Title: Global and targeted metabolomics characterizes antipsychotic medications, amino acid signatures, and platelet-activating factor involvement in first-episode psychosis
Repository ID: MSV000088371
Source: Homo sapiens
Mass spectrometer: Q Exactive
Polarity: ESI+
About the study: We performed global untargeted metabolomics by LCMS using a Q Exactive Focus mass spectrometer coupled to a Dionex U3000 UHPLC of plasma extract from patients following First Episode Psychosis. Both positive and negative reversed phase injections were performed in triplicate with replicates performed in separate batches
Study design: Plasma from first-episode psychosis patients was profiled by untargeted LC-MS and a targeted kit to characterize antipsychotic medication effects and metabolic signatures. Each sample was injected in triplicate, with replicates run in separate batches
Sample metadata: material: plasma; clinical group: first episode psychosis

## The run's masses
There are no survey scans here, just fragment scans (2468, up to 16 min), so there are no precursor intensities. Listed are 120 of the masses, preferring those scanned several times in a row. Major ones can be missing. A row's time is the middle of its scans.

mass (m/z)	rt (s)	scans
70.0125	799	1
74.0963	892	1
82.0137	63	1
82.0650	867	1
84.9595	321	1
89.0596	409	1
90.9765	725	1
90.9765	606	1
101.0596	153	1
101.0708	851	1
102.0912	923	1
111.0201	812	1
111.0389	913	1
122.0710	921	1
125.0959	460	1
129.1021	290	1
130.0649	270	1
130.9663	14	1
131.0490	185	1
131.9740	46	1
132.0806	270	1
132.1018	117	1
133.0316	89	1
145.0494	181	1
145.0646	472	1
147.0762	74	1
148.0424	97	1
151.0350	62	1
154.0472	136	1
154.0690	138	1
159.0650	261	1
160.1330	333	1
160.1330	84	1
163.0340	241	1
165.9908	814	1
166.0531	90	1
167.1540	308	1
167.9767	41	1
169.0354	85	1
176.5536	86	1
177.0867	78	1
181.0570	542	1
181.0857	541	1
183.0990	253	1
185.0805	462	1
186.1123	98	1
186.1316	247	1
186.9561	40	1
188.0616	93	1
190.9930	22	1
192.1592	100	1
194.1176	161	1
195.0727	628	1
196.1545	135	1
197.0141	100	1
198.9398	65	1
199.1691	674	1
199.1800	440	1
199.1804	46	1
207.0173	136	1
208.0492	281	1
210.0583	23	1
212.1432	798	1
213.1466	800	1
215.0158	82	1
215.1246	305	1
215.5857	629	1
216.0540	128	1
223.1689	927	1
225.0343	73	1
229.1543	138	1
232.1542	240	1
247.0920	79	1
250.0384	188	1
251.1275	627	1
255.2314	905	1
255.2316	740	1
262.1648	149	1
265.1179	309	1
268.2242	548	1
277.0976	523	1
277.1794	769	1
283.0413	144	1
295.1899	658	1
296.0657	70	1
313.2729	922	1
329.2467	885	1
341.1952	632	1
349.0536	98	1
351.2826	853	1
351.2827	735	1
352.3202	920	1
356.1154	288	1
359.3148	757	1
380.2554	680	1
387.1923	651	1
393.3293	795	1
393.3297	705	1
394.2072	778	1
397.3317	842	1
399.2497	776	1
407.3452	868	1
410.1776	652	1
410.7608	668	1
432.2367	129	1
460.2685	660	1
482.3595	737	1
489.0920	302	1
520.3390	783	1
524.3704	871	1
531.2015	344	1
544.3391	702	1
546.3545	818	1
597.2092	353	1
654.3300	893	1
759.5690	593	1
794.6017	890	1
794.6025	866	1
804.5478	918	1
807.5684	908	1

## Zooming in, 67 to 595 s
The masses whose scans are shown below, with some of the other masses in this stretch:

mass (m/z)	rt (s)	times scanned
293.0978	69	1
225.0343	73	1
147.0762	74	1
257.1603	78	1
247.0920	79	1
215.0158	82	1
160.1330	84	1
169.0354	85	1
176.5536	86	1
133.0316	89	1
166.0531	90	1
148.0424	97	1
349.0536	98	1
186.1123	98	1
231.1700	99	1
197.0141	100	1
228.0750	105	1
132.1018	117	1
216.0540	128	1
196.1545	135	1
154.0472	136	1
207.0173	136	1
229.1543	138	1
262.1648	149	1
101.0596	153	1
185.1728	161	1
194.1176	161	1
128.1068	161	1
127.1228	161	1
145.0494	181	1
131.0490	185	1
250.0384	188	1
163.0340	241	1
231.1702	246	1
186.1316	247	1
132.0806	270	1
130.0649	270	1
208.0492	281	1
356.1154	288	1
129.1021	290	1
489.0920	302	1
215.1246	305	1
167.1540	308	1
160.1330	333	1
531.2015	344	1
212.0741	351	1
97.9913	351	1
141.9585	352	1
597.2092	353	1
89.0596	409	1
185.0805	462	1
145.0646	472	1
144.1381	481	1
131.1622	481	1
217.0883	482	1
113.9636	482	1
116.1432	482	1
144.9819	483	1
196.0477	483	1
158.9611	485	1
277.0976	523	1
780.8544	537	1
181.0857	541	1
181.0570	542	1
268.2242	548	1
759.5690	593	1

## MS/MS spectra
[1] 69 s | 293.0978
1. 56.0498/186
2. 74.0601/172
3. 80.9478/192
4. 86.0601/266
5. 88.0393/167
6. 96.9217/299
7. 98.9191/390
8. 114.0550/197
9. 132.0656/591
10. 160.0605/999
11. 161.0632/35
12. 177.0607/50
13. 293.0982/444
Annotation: Fragment formulas: 160.0605 C6H10NO4+, 132.0656 C5H10NO3+, 114.0550 C5H8NO2+, 86.0601 C4H8NO+, 74.0601 C3H8NO+, 56.0498 C3H6N+. Likely EDTA, O=C(O)CN(CCN(CC(=O)O)CC(=O)O)CC(=O)O (C10H16N2O8, [M+H]+).
Possible structures for C10H16N2O8 [M+H]+ (probability): 89% EDTA, O=C(O)CN(CCN(CC(=O)O)CC(=O)O)CC(=O)O; 11% something else

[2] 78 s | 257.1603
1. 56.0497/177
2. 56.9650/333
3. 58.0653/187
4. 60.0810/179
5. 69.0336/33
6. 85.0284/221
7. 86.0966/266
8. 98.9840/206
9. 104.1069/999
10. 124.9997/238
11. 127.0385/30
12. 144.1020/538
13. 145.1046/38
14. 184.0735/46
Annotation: Small ions: 144.1020 C7H14NO2+, 104.1069 C5H14NO+, 86.0966 C5H12N+, 60.0810 C3H10N+, 58.0653 C3H8N+. Formula: undetermined. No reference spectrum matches.

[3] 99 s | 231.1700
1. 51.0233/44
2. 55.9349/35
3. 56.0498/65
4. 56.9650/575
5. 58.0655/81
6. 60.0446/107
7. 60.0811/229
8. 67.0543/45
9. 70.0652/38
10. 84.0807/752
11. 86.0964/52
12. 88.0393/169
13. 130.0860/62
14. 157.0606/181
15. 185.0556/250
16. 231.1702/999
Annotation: Assigned product ions: 88.0393 C3H6NO2+, 84.0807 C5H10N+, 60.0811 C3H10N+, 60.0446 C2H6NO+. Best ion formula, uncertain: C11H23N2O3+. Likely class: Carboxylic acids and derivatives.
Possible structures for C11H23N2O3 [M]+ (probability): 21% (5-acetamido-5-carboxypentyl)-trimethylazanium, CC(=O)NC(CCCC[N+](C)(C)C)C(=O)O; 79% something else

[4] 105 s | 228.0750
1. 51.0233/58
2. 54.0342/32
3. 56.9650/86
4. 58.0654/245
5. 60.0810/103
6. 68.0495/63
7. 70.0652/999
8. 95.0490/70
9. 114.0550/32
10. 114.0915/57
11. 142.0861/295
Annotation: Small ions: 70.0652 C4H8N+, 68.0495 C4H6N+, 60.0810 C3H10N+, 58.0654 C3H8N+, 51.0233 C4H3+. Formula: undetermined. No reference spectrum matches.

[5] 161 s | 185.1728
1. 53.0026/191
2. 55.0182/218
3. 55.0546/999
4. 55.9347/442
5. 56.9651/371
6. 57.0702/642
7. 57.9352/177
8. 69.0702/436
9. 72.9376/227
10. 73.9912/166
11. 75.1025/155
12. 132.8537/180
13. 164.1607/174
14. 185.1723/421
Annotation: Composition C11H22NO+; not identified further. What was isolated is the M+1 isotope of that ion.

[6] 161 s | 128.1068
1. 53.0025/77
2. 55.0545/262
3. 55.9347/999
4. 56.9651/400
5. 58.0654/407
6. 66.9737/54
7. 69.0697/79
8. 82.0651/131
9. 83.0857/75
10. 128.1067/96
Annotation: Losses from the precursor: C2H6O to 82.0651. Assigned product ions: 58.0654 C3H8N+, 55.0545 C4H7+. Best ion formula, uncertain: C7H14NO+. Much of the strong signal is not assigned to this ion.

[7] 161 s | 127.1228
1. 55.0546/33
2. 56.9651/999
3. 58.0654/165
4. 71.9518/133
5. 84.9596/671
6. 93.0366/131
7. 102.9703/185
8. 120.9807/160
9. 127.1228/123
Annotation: Best ion formula, uncertain: C7H15N2+. The call may need more than this one scan. Much of the strong signal is not assigned to this ion.

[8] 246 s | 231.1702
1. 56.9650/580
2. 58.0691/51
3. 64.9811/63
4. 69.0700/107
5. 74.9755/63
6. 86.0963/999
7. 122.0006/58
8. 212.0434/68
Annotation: Ion C11H23N2O3+, likely [M+H]+ of C11H22N2O3; structure open. This scan alone may not settle the call.
Possible structures for C11H22N2O3 [M+H]+ (probability): 18% Leucylvaline, CC(C)CC(N)C(=O)NC(C(=O)O)C(C)C; 82% something else

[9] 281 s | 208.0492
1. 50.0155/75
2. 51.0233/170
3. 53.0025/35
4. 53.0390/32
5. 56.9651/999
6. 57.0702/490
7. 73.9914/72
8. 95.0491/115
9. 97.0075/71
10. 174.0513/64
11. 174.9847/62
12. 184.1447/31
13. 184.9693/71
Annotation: Small ions: 57.0702 C4H9+, 51.0233 C4H3+. Formula: undetermined. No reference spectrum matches.

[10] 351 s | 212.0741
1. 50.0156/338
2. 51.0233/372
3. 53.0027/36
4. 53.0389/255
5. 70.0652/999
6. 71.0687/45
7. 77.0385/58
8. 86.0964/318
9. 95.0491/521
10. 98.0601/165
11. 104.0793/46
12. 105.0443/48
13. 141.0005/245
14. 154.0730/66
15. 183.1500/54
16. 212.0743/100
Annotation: Fragment formulas: 95.0491 C6H7O+, 70.0652 C4H8N+, 51.0233 C4H3+. Tentatively 1-(benzenesulfonyl)pyrrolidine, O=S(=O)(c1ccccc1)N1CCCC1 or a related isomer (C10H13NO2S, [M+H]+).
Possible structures for C10H13NO2S [M+H]+ (probability): 48% 1-(benzenesulfonyl)pyrrolidine, O=S(=O)(c1ccccc1)N1CCCC1; 52% something else

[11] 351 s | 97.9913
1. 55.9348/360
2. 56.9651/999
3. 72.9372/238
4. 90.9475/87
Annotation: Likely inorganic or metal-containing ion.

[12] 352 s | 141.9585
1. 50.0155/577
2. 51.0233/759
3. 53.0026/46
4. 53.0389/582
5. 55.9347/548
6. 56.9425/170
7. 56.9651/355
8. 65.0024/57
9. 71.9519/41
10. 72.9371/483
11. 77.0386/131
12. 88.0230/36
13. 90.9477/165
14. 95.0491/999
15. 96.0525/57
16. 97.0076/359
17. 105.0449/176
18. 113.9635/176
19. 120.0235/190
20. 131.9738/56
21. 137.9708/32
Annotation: Likely iron adduct ion: FeC3H4NO2+.

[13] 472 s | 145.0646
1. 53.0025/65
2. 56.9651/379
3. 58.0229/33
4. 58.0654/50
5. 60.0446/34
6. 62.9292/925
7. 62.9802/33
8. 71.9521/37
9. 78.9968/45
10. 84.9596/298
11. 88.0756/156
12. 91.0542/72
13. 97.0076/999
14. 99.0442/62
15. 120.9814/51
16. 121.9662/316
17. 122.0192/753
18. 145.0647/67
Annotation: Best ion formula, uncertain: C10H9O+. The call may need more than this one scan. Much of the strong signal is not assigned to this ion.

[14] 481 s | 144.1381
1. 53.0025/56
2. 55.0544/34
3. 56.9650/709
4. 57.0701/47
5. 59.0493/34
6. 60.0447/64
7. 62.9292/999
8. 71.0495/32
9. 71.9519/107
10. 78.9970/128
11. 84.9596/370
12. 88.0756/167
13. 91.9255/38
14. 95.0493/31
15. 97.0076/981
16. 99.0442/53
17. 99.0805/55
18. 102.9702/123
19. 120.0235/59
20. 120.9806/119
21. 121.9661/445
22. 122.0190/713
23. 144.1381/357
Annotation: Losses from the precursor: C4H8 to 88.0756. Fragments: 99.0805 C6H11O+, 88.0756 C4H10NO+, 60.0447 C2H6NO+, 57.0701 C4H9+. Ion C8H18NO+, likely [M+H]+ of C8H17NO; structure open. Much of the strong signal is not assigned to this ion.

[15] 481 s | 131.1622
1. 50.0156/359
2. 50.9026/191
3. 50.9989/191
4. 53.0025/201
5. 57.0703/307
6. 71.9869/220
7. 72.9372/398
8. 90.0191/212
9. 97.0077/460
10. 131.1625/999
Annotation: Best ion formula, uncertain: C8H20N+. What was isolated is the M+1 isotope of that ion.

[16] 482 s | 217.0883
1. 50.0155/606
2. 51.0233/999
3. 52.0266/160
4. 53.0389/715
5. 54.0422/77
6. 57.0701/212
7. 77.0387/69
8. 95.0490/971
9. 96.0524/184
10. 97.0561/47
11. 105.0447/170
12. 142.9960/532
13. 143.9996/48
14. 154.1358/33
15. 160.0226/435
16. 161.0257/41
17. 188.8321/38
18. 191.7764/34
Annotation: Small ions: 95.0490 C6H7O+, 57.0701 C4H9+, 53.0389 C4H5+, 51.0233 C4H3+. Candidate ion formulas, none certain: C10H17O3S+, score 0.17. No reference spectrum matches.

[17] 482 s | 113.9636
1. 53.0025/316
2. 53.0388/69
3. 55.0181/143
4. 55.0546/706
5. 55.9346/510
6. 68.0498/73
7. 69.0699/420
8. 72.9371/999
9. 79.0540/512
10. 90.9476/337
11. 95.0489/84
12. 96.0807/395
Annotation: Likely iron adduct ion: FeC2H4NO+.

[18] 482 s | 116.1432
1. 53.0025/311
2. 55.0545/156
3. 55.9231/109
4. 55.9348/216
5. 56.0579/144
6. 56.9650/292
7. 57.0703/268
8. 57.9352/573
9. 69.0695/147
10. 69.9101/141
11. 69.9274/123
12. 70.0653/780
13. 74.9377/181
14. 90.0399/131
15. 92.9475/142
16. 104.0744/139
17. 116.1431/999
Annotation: Losses from the precursor: C3H9N to 57.0703. Small ions: 57.0703 C4H9+. Formula: undetermined. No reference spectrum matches.

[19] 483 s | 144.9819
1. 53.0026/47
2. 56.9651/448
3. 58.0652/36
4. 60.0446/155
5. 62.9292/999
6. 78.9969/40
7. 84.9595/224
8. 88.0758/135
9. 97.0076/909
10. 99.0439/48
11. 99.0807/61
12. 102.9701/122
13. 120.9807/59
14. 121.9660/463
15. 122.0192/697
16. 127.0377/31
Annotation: Formula: undetermined. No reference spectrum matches.

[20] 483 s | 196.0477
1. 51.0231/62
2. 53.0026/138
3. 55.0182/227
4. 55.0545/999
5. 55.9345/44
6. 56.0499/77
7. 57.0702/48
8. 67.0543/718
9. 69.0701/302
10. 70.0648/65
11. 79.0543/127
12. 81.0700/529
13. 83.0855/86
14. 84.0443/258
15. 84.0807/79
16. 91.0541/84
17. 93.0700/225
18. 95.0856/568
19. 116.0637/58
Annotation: Small ions: 91.0541 C7H7+, 84.0443 C4H6NO+, 56.0499 C3H6N+, 55.0182 C3H3O+, 51.0231 C4H3+. Formula: undetermined. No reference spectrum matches.

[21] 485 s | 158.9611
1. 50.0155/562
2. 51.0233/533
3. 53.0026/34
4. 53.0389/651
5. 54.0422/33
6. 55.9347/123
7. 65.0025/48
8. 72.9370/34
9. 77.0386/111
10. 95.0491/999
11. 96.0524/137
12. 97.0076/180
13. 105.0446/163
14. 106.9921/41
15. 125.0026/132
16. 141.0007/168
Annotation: Formula: undetermined. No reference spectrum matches.

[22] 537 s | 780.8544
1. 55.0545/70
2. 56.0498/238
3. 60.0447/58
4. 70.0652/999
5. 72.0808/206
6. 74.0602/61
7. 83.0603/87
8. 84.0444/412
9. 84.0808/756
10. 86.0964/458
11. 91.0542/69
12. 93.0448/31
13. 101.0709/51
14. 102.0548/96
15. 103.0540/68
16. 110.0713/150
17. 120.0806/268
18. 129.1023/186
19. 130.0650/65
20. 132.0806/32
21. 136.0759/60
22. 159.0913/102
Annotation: Small ions: 120.0806 C8H10N+, 86.0964 C5H12N+, 84.0808 C5H10N+, 84.0444 C4H6NO+, 70.0652 C4H8N+. Formula: undetermined. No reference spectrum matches.

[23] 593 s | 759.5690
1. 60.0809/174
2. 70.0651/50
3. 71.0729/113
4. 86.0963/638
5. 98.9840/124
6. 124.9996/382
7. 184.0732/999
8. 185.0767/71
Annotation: Small ions: 86.0963 C5H12N+, 70.0651 C4H8N+, 60.0809 C3H10N+. Formula: undetermined. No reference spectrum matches.

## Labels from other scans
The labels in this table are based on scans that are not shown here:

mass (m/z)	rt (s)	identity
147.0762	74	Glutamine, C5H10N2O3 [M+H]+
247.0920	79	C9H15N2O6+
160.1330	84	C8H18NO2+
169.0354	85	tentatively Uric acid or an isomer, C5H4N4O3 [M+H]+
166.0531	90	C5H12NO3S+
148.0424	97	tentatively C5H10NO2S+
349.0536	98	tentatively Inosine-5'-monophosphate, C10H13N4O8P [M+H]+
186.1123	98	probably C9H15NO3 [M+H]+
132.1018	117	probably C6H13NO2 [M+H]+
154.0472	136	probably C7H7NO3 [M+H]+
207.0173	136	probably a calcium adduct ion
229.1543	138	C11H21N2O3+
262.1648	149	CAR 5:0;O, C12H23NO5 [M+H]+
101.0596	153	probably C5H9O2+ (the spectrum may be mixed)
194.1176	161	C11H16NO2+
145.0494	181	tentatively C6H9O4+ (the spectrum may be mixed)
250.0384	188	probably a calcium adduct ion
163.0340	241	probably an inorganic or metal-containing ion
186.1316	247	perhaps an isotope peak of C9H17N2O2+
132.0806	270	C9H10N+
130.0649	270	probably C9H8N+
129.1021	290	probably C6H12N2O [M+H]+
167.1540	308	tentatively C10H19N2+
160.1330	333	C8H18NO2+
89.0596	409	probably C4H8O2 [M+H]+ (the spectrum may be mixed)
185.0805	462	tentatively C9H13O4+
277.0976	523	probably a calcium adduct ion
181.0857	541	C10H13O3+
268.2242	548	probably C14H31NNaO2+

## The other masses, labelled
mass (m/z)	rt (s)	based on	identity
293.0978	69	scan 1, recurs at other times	likely EDTA, C10H16N2O8 [M+H]+, usually a lab contaminant (perhaps background, or a peak's tail)
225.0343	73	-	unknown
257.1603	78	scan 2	unknown
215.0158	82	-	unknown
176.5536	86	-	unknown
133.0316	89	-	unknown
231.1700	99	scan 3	tentatively C11H23N2O3+
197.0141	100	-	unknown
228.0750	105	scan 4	unknown
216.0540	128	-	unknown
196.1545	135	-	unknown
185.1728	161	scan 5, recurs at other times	perhaps an isotope peak of C11H22NO+ (perhaps background, or a peak's tail)
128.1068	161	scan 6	tentatively C7H14NO+ (the spectrum may be mixed)
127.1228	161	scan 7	tentatively C7H15N2+ (the spectrum may be mixed)
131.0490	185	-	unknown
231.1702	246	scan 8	probably C11H22N2O3 [M+H]+
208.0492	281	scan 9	unknown
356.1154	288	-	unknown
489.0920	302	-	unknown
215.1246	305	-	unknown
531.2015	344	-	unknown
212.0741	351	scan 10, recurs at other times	tentatively 1-(benzenesulfonyl)pyrrolidine or an isomer, C10H13NO2S [M+H]+ (perhaps background, or a peak's tail)
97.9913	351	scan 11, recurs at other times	probably an inorganic or metal-containing ion (perhaps background, or a peak's tail)
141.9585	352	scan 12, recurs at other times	probably an iron adduct ion (perhaps background, or a peak's tail)
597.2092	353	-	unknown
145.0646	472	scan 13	tentatively C10H9O+ (the spectrum may be mixed)
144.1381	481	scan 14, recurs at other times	probably C8H17NO [M+H]+ (the spectrum may be mixed) (perhaps background, or a peak's tail)
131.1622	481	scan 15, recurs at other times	perhaps an isotope peak of C8H20N+ (perhaps background, or a peak's tail)
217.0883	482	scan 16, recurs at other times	unknown (perhaps background, or a peak's tail)
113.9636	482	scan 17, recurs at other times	probably an iron adduct ion (perhaps background, or a peak's tail)
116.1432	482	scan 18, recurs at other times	unknown (perhaps background, or a peak's tail)
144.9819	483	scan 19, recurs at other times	unknown (perhaps background, or a peak's tail)
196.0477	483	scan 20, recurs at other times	unknown (perhaps background, or a peak's tail)
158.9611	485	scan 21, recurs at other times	unknown (perhaps background, or a peak's tail)
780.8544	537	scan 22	unknown
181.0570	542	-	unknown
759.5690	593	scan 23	unknown